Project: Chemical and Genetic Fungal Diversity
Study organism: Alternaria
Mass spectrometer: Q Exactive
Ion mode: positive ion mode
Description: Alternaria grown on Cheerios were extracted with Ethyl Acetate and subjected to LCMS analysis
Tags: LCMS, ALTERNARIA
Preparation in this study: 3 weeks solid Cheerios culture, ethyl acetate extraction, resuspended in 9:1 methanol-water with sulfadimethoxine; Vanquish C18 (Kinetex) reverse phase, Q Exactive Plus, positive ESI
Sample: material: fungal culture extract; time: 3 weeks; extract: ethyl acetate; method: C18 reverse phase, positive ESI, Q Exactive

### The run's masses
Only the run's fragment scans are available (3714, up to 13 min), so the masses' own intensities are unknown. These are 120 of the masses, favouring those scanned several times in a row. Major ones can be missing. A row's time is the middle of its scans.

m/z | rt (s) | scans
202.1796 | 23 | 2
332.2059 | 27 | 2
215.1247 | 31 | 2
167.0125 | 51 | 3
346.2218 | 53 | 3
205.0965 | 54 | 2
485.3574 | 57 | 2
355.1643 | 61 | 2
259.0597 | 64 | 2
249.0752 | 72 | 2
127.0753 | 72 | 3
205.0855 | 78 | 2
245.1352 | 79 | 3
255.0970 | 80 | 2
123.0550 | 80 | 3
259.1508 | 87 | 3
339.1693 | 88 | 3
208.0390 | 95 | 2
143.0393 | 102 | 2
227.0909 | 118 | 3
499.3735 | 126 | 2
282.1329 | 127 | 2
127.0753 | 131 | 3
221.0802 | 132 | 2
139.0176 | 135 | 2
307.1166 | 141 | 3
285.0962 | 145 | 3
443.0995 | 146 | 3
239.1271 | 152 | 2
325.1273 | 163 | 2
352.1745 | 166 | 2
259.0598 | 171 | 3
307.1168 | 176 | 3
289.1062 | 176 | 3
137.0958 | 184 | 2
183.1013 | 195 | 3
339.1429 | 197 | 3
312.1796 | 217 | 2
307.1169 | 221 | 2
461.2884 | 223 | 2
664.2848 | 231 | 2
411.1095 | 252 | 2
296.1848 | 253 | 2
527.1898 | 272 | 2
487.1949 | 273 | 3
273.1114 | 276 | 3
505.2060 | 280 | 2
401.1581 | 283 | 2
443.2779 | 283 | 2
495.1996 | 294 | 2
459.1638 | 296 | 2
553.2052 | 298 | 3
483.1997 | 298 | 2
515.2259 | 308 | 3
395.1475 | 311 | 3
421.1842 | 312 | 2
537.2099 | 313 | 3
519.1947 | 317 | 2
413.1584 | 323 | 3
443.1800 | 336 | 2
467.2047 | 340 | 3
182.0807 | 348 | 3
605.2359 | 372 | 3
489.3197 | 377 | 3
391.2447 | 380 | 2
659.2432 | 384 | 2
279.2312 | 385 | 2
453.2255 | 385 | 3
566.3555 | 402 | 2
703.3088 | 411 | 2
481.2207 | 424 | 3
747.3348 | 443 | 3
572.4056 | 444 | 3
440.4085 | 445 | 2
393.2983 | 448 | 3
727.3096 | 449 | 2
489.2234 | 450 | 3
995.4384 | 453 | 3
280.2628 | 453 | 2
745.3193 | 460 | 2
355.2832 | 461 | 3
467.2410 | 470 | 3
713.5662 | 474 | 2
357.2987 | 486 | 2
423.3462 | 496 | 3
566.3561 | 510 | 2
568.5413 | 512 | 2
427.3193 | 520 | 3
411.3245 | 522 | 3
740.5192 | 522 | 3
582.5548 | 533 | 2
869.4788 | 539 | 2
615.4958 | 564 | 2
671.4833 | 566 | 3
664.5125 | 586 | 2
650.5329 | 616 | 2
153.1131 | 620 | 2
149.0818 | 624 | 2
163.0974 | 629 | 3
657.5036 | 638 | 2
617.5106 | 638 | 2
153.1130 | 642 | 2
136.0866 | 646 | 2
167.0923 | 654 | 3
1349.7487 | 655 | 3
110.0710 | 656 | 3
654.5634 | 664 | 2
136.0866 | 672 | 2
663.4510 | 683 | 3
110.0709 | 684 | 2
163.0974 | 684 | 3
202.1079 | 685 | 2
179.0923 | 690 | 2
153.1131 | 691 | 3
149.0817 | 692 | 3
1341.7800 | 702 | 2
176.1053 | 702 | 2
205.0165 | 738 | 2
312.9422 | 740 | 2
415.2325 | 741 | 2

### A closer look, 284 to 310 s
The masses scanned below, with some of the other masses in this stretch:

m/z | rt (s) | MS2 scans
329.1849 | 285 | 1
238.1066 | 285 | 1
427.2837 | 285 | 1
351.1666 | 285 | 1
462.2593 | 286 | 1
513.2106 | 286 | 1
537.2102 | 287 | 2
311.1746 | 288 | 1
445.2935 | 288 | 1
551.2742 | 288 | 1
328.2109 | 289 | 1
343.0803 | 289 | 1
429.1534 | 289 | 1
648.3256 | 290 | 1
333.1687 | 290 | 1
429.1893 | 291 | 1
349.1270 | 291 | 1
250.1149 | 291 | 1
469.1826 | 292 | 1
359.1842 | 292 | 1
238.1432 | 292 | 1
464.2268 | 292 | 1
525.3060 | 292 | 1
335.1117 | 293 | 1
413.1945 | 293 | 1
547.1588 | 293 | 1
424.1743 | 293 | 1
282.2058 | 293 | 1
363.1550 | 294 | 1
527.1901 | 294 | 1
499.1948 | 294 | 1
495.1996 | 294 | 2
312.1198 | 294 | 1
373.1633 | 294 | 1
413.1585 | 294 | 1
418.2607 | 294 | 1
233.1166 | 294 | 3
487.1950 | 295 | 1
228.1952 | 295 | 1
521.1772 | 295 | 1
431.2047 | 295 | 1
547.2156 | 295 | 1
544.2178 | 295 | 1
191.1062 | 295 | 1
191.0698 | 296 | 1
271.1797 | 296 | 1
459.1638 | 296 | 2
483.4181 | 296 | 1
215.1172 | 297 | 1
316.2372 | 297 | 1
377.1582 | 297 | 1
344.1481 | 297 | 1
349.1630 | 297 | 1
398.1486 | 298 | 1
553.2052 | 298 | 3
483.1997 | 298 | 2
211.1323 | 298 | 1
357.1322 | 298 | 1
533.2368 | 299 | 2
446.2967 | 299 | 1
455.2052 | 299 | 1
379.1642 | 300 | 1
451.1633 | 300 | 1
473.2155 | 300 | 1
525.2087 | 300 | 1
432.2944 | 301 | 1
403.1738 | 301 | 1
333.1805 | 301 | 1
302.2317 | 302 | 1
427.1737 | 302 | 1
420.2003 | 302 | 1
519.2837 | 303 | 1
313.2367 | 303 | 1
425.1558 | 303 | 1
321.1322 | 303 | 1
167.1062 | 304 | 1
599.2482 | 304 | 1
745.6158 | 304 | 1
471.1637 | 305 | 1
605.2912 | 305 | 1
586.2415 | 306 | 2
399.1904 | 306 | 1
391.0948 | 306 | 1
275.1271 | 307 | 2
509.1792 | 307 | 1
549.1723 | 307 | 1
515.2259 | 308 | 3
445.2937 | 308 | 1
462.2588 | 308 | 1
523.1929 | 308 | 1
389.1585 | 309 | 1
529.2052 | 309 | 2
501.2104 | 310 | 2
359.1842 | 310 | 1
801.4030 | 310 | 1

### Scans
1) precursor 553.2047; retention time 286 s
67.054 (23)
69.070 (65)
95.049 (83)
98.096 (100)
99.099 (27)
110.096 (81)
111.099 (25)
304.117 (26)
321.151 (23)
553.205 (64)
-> The ion is C30H33O10+. This scan alone may not settle the call.

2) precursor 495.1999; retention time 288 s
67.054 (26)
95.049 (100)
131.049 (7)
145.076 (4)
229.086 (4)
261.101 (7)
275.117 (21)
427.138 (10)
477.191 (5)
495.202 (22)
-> The ion is C28H31O8+. (p = 0.98).
Peaks: m/z 495.202 C28H31O8+ (precursor); m/z 477.191 C28H29O7+ (loss of H2O); m/z 427.138 C23H23O8+ (loss of C5H8); m/z 131.049 C9H7O+; m/z 95.049 C6H7O+; m/z 67.054 C5H7+
Candidates, with the chance of each: 0.09 Bisvertinolone, CC=CC=CC(=O)C1=C(O)C2(C)C3C(C(=O)C=CC=CC)=C(O)C(C)=C(O)C3(C)OC2(O)C(C)(O)C1=O as [M+H-H2O]+; 0.07 CC=CC=CC(=O)C12C(=O)C(C)=C(O)C(C)(O)C1C1C(=C(O)C=CC=CC)C(=O)C2(C)C(=O)C12CO2 as [M+H]+ (in silico); 0.84 none of these

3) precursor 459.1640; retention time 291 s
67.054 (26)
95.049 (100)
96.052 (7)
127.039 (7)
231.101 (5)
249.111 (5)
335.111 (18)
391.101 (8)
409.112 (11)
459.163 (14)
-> Tentative composition C24H27O9+. (p = 0.81).
Peaks: m/z 459.163 C24H27O9+ (precursor); m/z 391.101 C19H19O9+ (loss of C5H8); m/z 335.111 C17H19O7+; m/z 249.111 C14H17O4+; m/z 231.101 C14H15O3+; m/z 127.039 C6H7O3+; m/z 95.049 C6H7O+; m/z 67.054 C5H7+

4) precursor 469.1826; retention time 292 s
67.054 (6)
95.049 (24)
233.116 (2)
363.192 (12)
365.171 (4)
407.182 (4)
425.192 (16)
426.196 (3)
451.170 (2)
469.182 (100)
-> Likely formula C24H30O8 ([M+Na]+, ion C24H30NaO8+). Another ion of the same compound would help confirm this. (p = 0.92).
Peaks: m/z 469.182 C24H30NaO8+ (precursor); m/z 451.170 C24H28NaO7+ (loss of H2O); m/z 425.192 C23H30NaO6+ (loss of CO2); m/z 407.182 C23H28NaO5+ (loss of CH2O3); m/z 365.171 C21H26NaO4+; m/z 363.192 C22H28NaO3+; m/z 233.116 C14H17O3+; m/z 95.049 C6H7O+; m/z 67.054 C5H7+

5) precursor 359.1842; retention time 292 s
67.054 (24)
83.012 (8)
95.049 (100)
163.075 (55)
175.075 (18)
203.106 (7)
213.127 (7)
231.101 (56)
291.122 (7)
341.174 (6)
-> The ion is C21H27O5+. (p = 1.00).
Peaks: m/z 341.174 C21H25O4+ (loss of H2O); m/z 291.122 C16H19O5+ (loss of C5H8); m/z 231.101 C14H15O3+; m/z 213.127 C15H17O+; m/z 203.106 C13H15O2+; m/z 175.075 C11H11O2+; m/z 163.075 C10H11O2+; m/z 95.049 C6H7O+; m/z 83.012 C4H3O2+; m/z 67.054 C5H7+

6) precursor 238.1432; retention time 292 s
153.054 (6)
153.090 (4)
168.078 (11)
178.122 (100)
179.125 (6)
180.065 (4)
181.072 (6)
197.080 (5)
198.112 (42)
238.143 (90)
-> Tentative composition C13H20NO3+. (p = 0.62).
Peaks: m/z 238.143 C13H20NO3+ (precursor); m/z 198.112 C10H16NO3+ (loss of C3H4); m/z 180.065 C9H10NO3+ (loss of C4H10); m/z 178.122 C11H16NO+ (loss of C2H4O2); m/z 168.078 C9H12O3+•; m/z 153.090 C9H13O2+ (loss of C4H7NO); m/z 153.054 C8H9O3+ (loss of C5H11N)

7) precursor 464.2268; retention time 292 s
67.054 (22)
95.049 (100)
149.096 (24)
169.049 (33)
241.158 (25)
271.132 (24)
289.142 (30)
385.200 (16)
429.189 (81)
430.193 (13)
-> Comes out with scan 4, and together they fit one molecule, C24H30O8, as [M+Na]+ there and [M+NH4]+ here. So this ion is probably C24H34NO8+.
Peaks: m/z 429.189 C24H29O7+ (loss of H2O + NH3); m/z 385.200 C23H29O5+ (loss of CH5NO3); m/z 289.142 C17H21O4+; m/z 271.132 C17H19O3+; m/z 241.158 C17H21O+; m/z 169.049 C8H9O4+; m/z 149.096 C10H13O+; m/z 95.049 C6H7O+; m/z 67.054 C5H7+

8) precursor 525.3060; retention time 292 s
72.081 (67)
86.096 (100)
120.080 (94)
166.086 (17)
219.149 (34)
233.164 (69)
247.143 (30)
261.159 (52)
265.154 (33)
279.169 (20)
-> Likely formula C29H40N4O5 ([M+H]+, ion C29H41N4O5+). (p = 0.99).
Peaks: m/z 279.169 C15H23N2O3+; m/z 265.154 C14H21N2O3+; m/z 261.159 C15H21N2O2+; m/z 247.143 C14H19N2O2+; m/z 233.164 C14H21N2O+; m/z 219.149 C13H19N2O+; m/z 166.086 C9H12NO2+; m/z 120.080 C8H10N+; m/z 86.096 C5H12N+; m/z 72.081 C4H10N+

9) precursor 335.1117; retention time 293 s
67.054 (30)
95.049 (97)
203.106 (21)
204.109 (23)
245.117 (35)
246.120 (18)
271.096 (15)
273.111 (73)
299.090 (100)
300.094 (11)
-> Likely formula C17H18O7 ([M+H]+, ion C17H19O7+). (p = 0.85).
Peaks: m/z 299.090 C17H15O5+ (loss of 2 H2O); m/z 273.111 C16H17O4+ (loss of CH2O3); m/z 271.096 C16H15O4+ (loss of CH2O2 + H2O); m/z 245.117 C15H17O3+ (loss of C2H2O4); m/z 203.106 C13H15O2+; m/z 95.049 C6H7O+; m/z 67.054 C5H7+

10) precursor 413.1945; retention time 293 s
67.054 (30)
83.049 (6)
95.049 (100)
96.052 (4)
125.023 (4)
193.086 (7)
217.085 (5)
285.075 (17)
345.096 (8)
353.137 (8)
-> Tentative composition C24H29O6+. (p = 0.60).
Peaks: m/z 353.137 C21H21O5+ (loss of C3H8O); m/z 285.075 C16H13O5+; m/z 217.085 C13H13O3+; m/z 193.086 C11H13O3+; m/z 125.023 C6H5O3+; m/z 95.049 C6H7O+; m/z 83.049 C5H7O+; m/z 67.054 C5H7+

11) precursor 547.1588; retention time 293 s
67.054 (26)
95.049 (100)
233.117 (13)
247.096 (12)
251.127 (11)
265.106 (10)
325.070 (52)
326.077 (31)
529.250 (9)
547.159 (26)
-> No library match. Formula candidates: C30H27O10+ 0.71. Top candidate: [M+H]+ of C30H26O10. If C30H27O10+: assigned product ions: 325.070 C18H13O6+, 265.106 C14H17O5+, 251.127 C14H19O4+, 247.096 C14H15O4+, 233.117 C14H17O3+, 95.049 C6H7O+, 67.054 C5H7+.

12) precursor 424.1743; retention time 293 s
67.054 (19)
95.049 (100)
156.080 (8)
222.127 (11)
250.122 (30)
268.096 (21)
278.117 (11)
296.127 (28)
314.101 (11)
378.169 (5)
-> The ion is C24H26NO6+. (p = 0.97).
Peaks: m/z 378.169 C23H24NO4+ (loss of CH2O2); m/z 314.101 C17H16NO5+; m/z 296.127 C18H18NO3+; m/z 278.117 C18H16NO2+; m/z 268.096 C16H14NO3+; m/z 250.122 C17H16NO+; m/z 222.127 C16H16N+; m/z 156.080 C11H10N+; m/z 95.049 C6H7O+; m/z 67.054 C5H7+

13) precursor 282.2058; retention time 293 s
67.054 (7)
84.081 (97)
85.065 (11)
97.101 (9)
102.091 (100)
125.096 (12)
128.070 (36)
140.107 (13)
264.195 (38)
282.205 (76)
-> Likely formula C16H27NO3 ([M+H]+, ion C16H28NO3+). (p = 0.96).
Peaks: m/z 282.205 C16H28NO3+ (precursor); m/z 264.195 C16H26NO2+ (loss of H2O); m/z 140.107 C8H14NO+; m/z 128.070 C6H10NO2+; m/z 125.096 C8H13O+; m/z 102.091 C5H12NO+; m/z 97.101 C7H13+; m/z 85.065 C5H9O+; m/z 84.081 C5H10N+; m/z 67.054 C5H7+
Candidates for C16H27NO3 [M+H]+, with the chance of each: 0.25 CC=CCCCCC(=O)C(C)C(=O)N1CCCC1CO; 0.75 none of these

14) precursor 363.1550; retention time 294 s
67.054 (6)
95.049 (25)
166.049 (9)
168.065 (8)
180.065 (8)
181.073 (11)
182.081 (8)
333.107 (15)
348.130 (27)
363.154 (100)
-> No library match. Formula candidates: C18H23N2O6+ 0.09. By mass alone: 168.065 C8H10NO3+, 95.049 C6H7O+, 67.054 C5H7+.

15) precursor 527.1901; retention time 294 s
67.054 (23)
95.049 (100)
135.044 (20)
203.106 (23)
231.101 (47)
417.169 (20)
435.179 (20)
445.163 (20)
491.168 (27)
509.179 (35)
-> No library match. Formula candidates: C29H27N4O6+ 0.14. Losses from the precursor: H2O to 509.179, 2 H2O to 491.168. By mass alone: 95.049 C6H7O+, 67.054 C5H7+.

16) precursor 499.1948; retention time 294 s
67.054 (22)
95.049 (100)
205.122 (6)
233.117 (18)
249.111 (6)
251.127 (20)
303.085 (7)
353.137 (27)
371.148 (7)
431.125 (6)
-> Likely formula C27H30O9 ([M+H]+, ion C27H31O9+). (p = 0.76).
Peaks: m/z 371.148 C21H23O6+; m/z 353.137 C21H21O5+; m/z 303.085 C16H15O6+; m/z 251.127 C14H19O4+; m/z 249.111 C14H17O4+; m/z 233.117 C14H17O3+; m/z 205.122 C13H17O2+; m/z 95.049 C6H7O+; m/z 67.054 C5H7+

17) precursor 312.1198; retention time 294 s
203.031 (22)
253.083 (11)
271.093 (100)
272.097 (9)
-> Tentative composition C16H19NNaO4+. Another ion of the same compound would help confirm this. (p = 0.62).
Peaks: m/z 271.093 C14H16NaO4+ (loss of C2H3N); m/z 253.083 C14H14NaO3+ (loss of C2H5NO); m/z 203.031 C9H8NaO4+

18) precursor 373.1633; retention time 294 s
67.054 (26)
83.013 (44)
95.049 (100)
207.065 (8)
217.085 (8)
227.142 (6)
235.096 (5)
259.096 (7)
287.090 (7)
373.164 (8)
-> The ion is C21H25O6+. (p = 1.00).
Peaks: m/z 373.164 C21H25O6+ (precursor); m/z 287.090 C16H15O5+ (loss of C5H10O); m/z 259.096 C15H15O4+; m/z 235.096 C13H15O4+; m/z 227.142 C16H19O+; m/z 217.085 C13H13O3+; m/z 207.065 C11H11O4+; m/z 95.049 C6H7O+; m/z 83.013 C4H3O2+; m/z 67.054 C5H7+

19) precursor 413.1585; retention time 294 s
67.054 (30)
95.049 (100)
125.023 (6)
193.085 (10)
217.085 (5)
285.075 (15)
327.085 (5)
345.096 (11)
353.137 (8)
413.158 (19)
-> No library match. Formula candidates: C23H25O7+ 0.87. Top candidate: [M+H]+ of C23H24O7. If C23H25O7+: peaks explained: 353.137 C21H21O5+, 345.096 C18H17O7+, 327.085 C18H15O6+, 285.075 C16H13O5+, 217.085 C13H13O3+, 193.085 C11H13O3+, 125.023 C6H5O3+, 95.049 C6H7O+, 67.054 C5H7+. Losses from the precursor: C5H8 to 345.096.

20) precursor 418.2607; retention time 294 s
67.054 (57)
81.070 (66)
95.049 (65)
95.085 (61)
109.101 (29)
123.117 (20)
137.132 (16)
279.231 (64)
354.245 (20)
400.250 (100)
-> Likely formula C21H39NO5S ([M+H]+, ion C21H40NO5S+). (p = 0.84).
Peaks: m/z 400.250 C21H38NO4S+ (loss of H2O); m/z 354.245 C20H36NO2S+ (loss of CH2O2 + H2O); m/z 279.231 C18H31O2+; m/z 137.132 C10H17+; m/z 123.117 C9H15+; m/z 109.101 C8H13+; m/z 95.085 C7H11+; m/z 95.049 C6H7O+; m/z 81.070 C6H9+; m/z 67.054 C5H7+
Candidates for C21H39NO5S [M+H]+, with the chance of each: 0.12 CCCCCC(O)C(CC=CCCCCCCCC(=O)O)SCC(N)C(=O)O (in silico); 0.88 none of these

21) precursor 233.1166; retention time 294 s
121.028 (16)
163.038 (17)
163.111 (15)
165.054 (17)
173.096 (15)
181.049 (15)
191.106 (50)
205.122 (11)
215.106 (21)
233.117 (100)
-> The ion is C14H17O3+. (p = 1.00).
Peaks: m/z 233.117 C14H17O3+ (precursor); m/z 215.106 C14H15O2+ (loss of H2O); m/z 205.122 C13H17O2+ (loss of CO); m/z 191.106 C12H15O2+ (loss of C2H2O); m/z 173.096 C12H13O+ (loss of C2H4O2); m/z 165.054 C9H9O3+ (loss of C5H8); m/z 163.111 C11H15O+ (loss of C3H2O2); m/z 163.038 C9H7O3+ (loss of C5H10); m/z 121.028 C7H5O2+

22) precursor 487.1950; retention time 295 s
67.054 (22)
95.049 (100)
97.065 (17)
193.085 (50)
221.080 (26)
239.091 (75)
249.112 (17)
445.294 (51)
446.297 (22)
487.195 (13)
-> The ion is C26H31O9+. (p = 1.00).
Peaks: m/z 487.195 C26H31O9+ (precursor); m/z 249.112 C14H17O4+; m/z 239.091 C12H15O5+; m/z 221.080 C12H13O4+; m/z 193.085 C11H13O3+; m/z 97.065 C6H9O+; m/z 95.049 C6H7O+; m/z 67.054 C5H7+

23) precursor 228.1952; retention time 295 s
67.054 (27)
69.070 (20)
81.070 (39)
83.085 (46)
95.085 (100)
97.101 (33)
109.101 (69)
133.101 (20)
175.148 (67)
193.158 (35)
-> The ion is C13H26NO2+. (p = 1.00). Likely class: Fatty Acyls.
Peaks: m/z 193.158 C13H21O+ (loss of H2O + NH3); m/z 175.148 C13H19+ (loss of 2 H2O + NH3); m/z 133.101 C10H13+; m/z 109.101 C8H13+; m/z 97.101 C7H13+; m/z 95.085 C7H11+; m/z 83.085 C6H11+; m/z 81.070 C6H9+; m/z 69.070 C5H9+; m/z 67.054 C5H7+

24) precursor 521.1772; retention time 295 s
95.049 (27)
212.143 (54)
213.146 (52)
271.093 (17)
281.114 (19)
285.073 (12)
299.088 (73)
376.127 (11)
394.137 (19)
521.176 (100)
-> Comes out with scan 16, and together they fit one molecule, C27H30O9, as [M+H]+ there and [M+Na]+ here. Without that clue: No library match. No formula scored well. By mass alone: 95.049 C6H7O+.

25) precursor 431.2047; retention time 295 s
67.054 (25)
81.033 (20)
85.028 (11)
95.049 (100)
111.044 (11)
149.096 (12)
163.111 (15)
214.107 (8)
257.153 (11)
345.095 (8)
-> Likely formula C24H30O7 ([M+H]+, ion C24H31O7+). (p = 0.84).
Peaks: m/z 345.095 C18H17O7+ (loss of C6H14); m/z 257.153 C17H21O2+; m/z 163.111 C11H15O+; m/z 149.096 C10H13O+; m/z 111.044 C6H7O2+; m/z 95.049 C6H7O+; m/z 85.028 C4H5O2+; m/z 81.033 C5H5O+; m/z 67.054 C5H7+

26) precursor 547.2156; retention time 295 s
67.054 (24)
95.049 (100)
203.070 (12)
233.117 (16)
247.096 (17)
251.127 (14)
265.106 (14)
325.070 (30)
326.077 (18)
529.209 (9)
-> The ion is C28H35O11+. (p = 0.98).
Peaks: m/z 326.077 C18H14O6+•; m/z 325.070 C18H13O6+; m/z 265.106 C14H17O5+; m/z 251.127 C14H19O4+; m/z 247.096 C14H15O4+; m/z 233.117 C14H17O3+; m/z 203.070 C12H11O3+; m/z 95.049 C6H7O+; m/z 67.054 C5H7+

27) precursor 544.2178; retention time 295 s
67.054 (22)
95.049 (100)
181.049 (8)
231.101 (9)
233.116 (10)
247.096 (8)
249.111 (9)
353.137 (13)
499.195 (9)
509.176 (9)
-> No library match. Formula candidates: C28H34NO10+ 0.18. By mass alone: 95.049 C6H7O+, 67.054 C5H7+.

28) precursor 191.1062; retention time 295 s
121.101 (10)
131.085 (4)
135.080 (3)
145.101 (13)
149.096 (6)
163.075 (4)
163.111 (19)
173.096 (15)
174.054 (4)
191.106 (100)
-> The ion is C12H15O2+. (p = 1.00).
Peaks: m/z 191.106 C12H15O2+ (precursor); m/z 173.096 C12H13O+ (loss of H2O); m/z 163.111 C11H15O+ (loss of CO); m/z 163.075 C10H11O2+ (loss of C2H4); m/z 149.096 C10H13O+ (loss of C2H2O); m/z 145.101 C11H13+ (loss of CH2O2); m/z 135.080 C9H11O+ (loss of C3H4O); m/z 131.085 C10H11+ (loss of C2H4O2); m/z 121.101 C9H13+ (loss of C3H2O2)

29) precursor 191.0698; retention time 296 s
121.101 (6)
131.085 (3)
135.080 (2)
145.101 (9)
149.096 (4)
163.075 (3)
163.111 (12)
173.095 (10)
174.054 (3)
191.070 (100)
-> Tentative composition C11H11O3+.

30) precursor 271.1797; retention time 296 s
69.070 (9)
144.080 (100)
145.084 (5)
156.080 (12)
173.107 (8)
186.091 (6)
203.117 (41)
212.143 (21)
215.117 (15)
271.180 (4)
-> The ion is C17H23N2O+. (p = 1.00).
Peaks: m/z 271.180 C17H23N2O+ (precursor); m/z 215.117 C13H15N2O+ (loss of C4H8); m/z 212.143 C15H18N+ (loss of C2H5NO); m/z 203.117 C12H15N2O+ (loss of C5H8); m/z 186.091 C12H12NO+ (loss of C5H11N); m/z 173.107 C11H13N2+ (loss of C6H10O); m/z 156.080 C11H10N+; m/z 144.080 C10H10N+; m/z 69.070 C5H9+

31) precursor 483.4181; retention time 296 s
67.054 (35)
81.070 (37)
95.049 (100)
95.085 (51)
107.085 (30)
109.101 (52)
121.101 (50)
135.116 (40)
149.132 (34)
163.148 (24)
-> The ion is C33H55O2+. (p = 0.97).
Peaks: m/z 163.148 C12H19+; m/z 149.132 C11H17+; m/z 135.116 C10H15+; m/z 121.101 C9H13+; m/z 109.101 C8H13+; m/z 107.085 C8H11+; m/z 95.085 C7H11+; m/z 95.049 C6H7O+; m/z 81.070 C6H9+; m/z 67.054 C5H7+

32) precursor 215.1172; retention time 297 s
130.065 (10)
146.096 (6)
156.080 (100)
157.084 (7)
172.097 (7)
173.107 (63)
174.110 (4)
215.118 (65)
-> The ion is C13H15N2O+. (p = 1.00).
Peaks: m/z 215.118 C13H15N2O+ (precursor); m/z 173.107 C11H13N2+ (loss of C2H2O); m/z 156.080 C11H10N+ (loss of C2H5NO); m/z 146.096 C10H12N+ (loss of C3H3NO); m/z 130.065 C9H8N+ (loss of C4H7NO)

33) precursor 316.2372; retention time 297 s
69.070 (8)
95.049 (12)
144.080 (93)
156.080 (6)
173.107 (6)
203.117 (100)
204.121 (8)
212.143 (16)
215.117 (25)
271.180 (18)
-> Likely formula C19H29N3O ([M+H]+, ion C19H30N3O+). (p = 0.90).
Peaks: m/z 271.180 C17H23N2O+ (loss of C2H7N); m/z 215.117 C13H15N2O+; m/z 212.143 C15H18N+; m/z 203.117 C12H15N2O+; m/z 173.107 C11H13N2+; m/z 156.080 C11H10N+; m/z 144.080 C10H10N+; m/z 95.049 C6H7O+; m/z 69.070 C5H9+

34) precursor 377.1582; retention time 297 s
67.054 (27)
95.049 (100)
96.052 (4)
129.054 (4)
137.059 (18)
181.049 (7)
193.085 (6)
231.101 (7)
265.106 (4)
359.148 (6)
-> The ion is C20H25O7+. (p = 1.00).
Peaks: m/z 359.148 C20H23O6+ (loss of H2O); m/z 231.101 C14H15O3+; m/z 193.085 C11H13O3+; m/z 181.049 C9H9O4+; m/z 137.059 C8H9O2+; m/z 129.054 C6H9O3+; m/z 95.049 C6H7O+; m/z 67.054 C5H7+

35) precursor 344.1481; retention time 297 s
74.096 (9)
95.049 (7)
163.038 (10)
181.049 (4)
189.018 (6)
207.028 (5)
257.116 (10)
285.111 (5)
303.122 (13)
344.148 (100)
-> The ion is C19H22NO5+. Another ion of the same compound would help confirm this. (p = 0.96).
Peaks: m/z 344.148 C19H22NO5+ (precursor); m/z 303.122 C17H19O5+ (loss of C2H3N); m/z 285.111 C17H17O4+ (loss of C2H5NO); m/z 257.116 C16H17O3+ (loss of C3H5NO2); m/z 207.028 C10H7O5+; m/z 181.049 C9H9O4+; m/z 163.038 C9H7O3+; m/z 95.049 C6H7O+; m/z 74.096 C4H12N+

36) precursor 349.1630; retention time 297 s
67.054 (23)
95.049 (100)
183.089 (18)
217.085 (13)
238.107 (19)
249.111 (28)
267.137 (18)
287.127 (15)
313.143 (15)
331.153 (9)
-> Likely formula C19H24O6 ([M+H]+, ion C19H25O6+). (p = 0.86).
Peaks: m/z 331.153 C19H23O5+ (loss of H2O); m/z 313.143 C19H21O4+ (loss of 2 H2O); m/z 287.127 C17H19O4+ (loss of C2H6O2); m/z 267.137 C18H19O2+; m/z 249.111 C14H17O4+; m/z 217.085 C13H13O3+; m/z 95.049 C6H7O+; m/z 67.054 C5H7+

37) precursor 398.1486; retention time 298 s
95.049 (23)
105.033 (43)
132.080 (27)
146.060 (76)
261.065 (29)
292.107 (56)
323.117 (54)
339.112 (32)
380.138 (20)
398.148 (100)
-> Likely benzomalvin E, CN1C(=O)c2ccccc2-n2c(nc3ccccc3c2=O)C1C(O)c1ccccc1 (C24H19N3O3, [M+H]+). (p = 0.71).
Peaks: m/z 398.148 C24H20N3O3+ (precursor); m/z 380.138 C24H18N3O2+ (loss of H2O); m/z 339.112 C22H15N2O2+ (loss of C2H5NO); m/z 323.117 C22H15N2O+ (loss of C2H5NO2); m/z 292.107 C17H14N3O2+ from *C1c2nc3ccccc3c(=O)n2-c2ccccc2C(=O)N1C; m/z 261.065 C16H9N2O2+; m/z 146.060 C9H8NO+; m/z 132.080 C9H10N+; m/z 105.033 C7H5O+ benzoyl; m/z 95.049 C6H7O+
Candidates for C24H19N3O3 [M+H]+, with the chance of each: 0.71 benzomalvin E, CN1C(=O)c2ccccc2-n2c(nc3ccccc3c2=O)C1C(O)c1ccccc1; 0.29 none of these

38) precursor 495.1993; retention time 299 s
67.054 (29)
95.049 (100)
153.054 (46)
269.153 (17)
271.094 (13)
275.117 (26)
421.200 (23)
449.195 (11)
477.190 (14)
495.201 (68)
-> Tentative composition C29H27N4O4+. This scan alone may not settle the call. (p = 0.68).
Peaks: m/z 495.201 C29H27N4O4+ (precursor); m/z 477.190 C29H25N4O3+ (loss of H2O); m/z 449.195 C28H25N4O2+ (loss of CH2O2); m/z 421.200 C27H25N4O+ (loss of C2H2O3); m/z 275.117 C18H15N2O+; m/z 271.094 C14H13N3O3+•; m/z 269.153 C18H21O2+; m/z 153.054 C8H9O3+; m/z 95.049 C6H7O+; m/z 67.054 C5H7+

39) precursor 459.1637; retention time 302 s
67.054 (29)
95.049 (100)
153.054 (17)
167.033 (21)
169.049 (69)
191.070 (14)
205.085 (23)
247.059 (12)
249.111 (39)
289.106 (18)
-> Tentative composition C24H27O9+. (p = 0.58).
Peaks: m/z 289.106 C16H17O5+; m/z 249.111 C14H17O4+; m/z 247.059 C13H11O5+; m/z 205.085 C12H13O3+; m/z 191.070 C11H11O3+; m/z 169.049 C8H9O4+; m/z 167.033 C8H7O4+; m/z 153.054 C8H9O3+; m/z 95.049 C6H7O+; m/z 67.054 C5H7+

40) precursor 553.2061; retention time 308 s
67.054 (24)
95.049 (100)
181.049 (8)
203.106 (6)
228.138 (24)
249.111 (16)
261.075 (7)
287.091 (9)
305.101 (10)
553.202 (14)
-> Likely formula C30H32O10 ([M+H]+, ion C30H33O10+). (p = 0.81).
Peaks: m/z 553.202 C30H33O10+ (precursor); m/z 305.101 C16H17O6+; m/z 287.091 C16H15O5+; m/z 261.075 C14H13O5+; m/z 249.111 C14H17O4+; m/z 203.106 C13H15O2+; m/z 181.049 C9H9O4+; m/z 95.049 C6H7O+; m/z 67.054 C5H7+

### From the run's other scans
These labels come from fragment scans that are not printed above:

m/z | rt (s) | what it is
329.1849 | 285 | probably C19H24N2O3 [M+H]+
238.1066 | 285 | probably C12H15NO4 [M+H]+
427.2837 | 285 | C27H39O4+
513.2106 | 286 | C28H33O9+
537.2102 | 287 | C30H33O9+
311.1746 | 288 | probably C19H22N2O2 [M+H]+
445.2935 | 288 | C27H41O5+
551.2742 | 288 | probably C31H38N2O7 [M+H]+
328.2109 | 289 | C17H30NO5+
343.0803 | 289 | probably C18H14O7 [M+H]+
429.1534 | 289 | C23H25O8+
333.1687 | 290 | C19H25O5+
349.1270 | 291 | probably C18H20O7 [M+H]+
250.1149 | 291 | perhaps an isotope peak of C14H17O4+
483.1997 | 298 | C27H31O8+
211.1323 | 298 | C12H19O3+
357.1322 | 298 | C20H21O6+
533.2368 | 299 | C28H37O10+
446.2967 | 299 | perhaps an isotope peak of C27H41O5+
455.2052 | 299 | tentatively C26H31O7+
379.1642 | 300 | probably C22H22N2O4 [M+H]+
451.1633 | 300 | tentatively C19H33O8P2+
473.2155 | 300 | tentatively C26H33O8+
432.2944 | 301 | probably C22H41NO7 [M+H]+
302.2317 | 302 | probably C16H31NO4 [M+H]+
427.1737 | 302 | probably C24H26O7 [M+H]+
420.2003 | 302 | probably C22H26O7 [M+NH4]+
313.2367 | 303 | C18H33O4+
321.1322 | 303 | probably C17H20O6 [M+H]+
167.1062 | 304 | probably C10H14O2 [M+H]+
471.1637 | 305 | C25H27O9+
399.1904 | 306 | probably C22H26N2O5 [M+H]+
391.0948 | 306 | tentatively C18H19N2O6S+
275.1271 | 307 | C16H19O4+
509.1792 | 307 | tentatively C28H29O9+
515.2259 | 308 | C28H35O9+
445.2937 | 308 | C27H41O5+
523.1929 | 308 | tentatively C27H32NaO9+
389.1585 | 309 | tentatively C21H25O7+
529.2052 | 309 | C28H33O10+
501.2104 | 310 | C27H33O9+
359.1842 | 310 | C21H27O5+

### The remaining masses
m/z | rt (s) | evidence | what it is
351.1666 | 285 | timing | probably [M+Na]+ of the molecule that gives 329.1849 (C19H24N2O3)
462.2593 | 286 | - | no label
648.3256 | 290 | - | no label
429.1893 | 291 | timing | probably [M+H-H2O]+ of the molecule that gives 464.2268 (C24H30O8)
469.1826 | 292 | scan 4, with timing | probably [M+Na]+ of the molecule that gives 464.2268 (C24H30O8)
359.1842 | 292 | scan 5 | C21H27O5+
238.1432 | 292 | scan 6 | tentatively C13H20NO3+
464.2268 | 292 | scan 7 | probably C24H30O8 [M+NH4]+
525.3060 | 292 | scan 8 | probably C29H40N4O5 [M+H]+
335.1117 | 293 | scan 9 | probably C17H18O7 [M+H]+
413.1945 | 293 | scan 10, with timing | probably [M+H-H2O]+ of the molecule that gives 431.2047 (C24H30O7)
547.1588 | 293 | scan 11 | no label
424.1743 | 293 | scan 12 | C24H26NO6+
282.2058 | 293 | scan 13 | probably C16H27NO3 [M+H]+
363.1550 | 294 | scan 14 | no label
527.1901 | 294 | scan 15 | no label
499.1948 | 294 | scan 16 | probably C27H30O9 [M+H]+
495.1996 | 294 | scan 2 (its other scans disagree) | C28H31O8+
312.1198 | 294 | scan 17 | tentatively C16H19NNaO4+
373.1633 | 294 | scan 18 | C21H25O6+
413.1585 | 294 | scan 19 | no label
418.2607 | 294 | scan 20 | probably C21H39NO5S [M+H]+
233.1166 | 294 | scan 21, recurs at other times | C14H17O3+ (perhaps background, or a peak's tail)
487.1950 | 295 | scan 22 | C26H31O9+
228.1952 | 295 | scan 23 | C13H26NO2+
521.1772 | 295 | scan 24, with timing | probably [M+Na]+ of the molecule that gives 499.1948 (C27H30O9)
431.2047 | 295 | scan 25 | probably C24H30O7 [M+H]+
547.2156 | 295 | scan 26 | C28H35O11+
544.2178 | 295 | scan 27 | no label
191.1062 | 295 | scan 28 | C12H15O2+
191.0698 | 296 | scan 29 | tentatively C11H11O3+
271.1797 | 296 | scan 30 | C17H23N2O+
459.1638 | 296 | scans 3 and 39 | tentatively C24H27O9+
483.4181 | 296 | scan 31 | C33H55O2+
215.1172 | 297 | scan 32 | C13H15N2O+
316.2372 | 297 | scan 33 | probably C19H29N3O [M+H]+
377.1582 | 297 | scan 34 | C20H25O7+
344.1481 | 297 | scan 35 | probably C19H22NO5+
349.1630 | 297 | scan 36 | probably C19H24O6 [M+H]+
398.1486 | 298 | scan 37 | likely benzomalvin E, C24H19N3O3 [M+H]+
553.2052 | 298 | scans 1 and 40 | probably C30H32O10 [M+H]+
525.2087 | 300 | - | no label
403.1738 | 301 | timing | probably [M+H]+ of the molecule that gives 420.2003 (C22H26O7)
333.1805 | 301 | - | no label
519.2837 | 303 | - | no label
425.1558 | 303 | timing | probably [M+Na]+ of the molecule that gives 420.2003 (C22H26O7)
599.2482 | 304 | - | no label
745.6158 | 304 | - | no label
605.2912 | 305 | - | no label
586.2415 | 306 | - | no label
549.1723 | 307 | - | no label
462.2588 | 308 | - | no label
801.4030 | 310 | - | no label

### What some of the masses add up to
- At 285 s, 2 masses probably come from one molecule, C19H24N2O3: 329.1849 [M+H]+ and 351.1666 [M+Na]+.
- At 292 s, 3 masses probably come from one molecule, C24H30O8: 464.2268 [M+NH4]+, 469.1826 [M+Na]+ and 429.1893 [M+H-H2O]+.
- At 294 s, 2 masses probably come from one molecule, C27H30O9: 499.1948 [M+H]+ and 521.1772 [M+Na]+.
- At 295 s, 2 masses probably come from one molecule, C24H30O7: 431.2047 [M+H]+ and 413.1945 [M+H-H2O]+.
- At 302 s, 3 masses probably come from one molecule, C22H26O7: 420.2003 [M+NH4]+, 403.1738 [M+H]+ and 425.1558 [M+Na]+.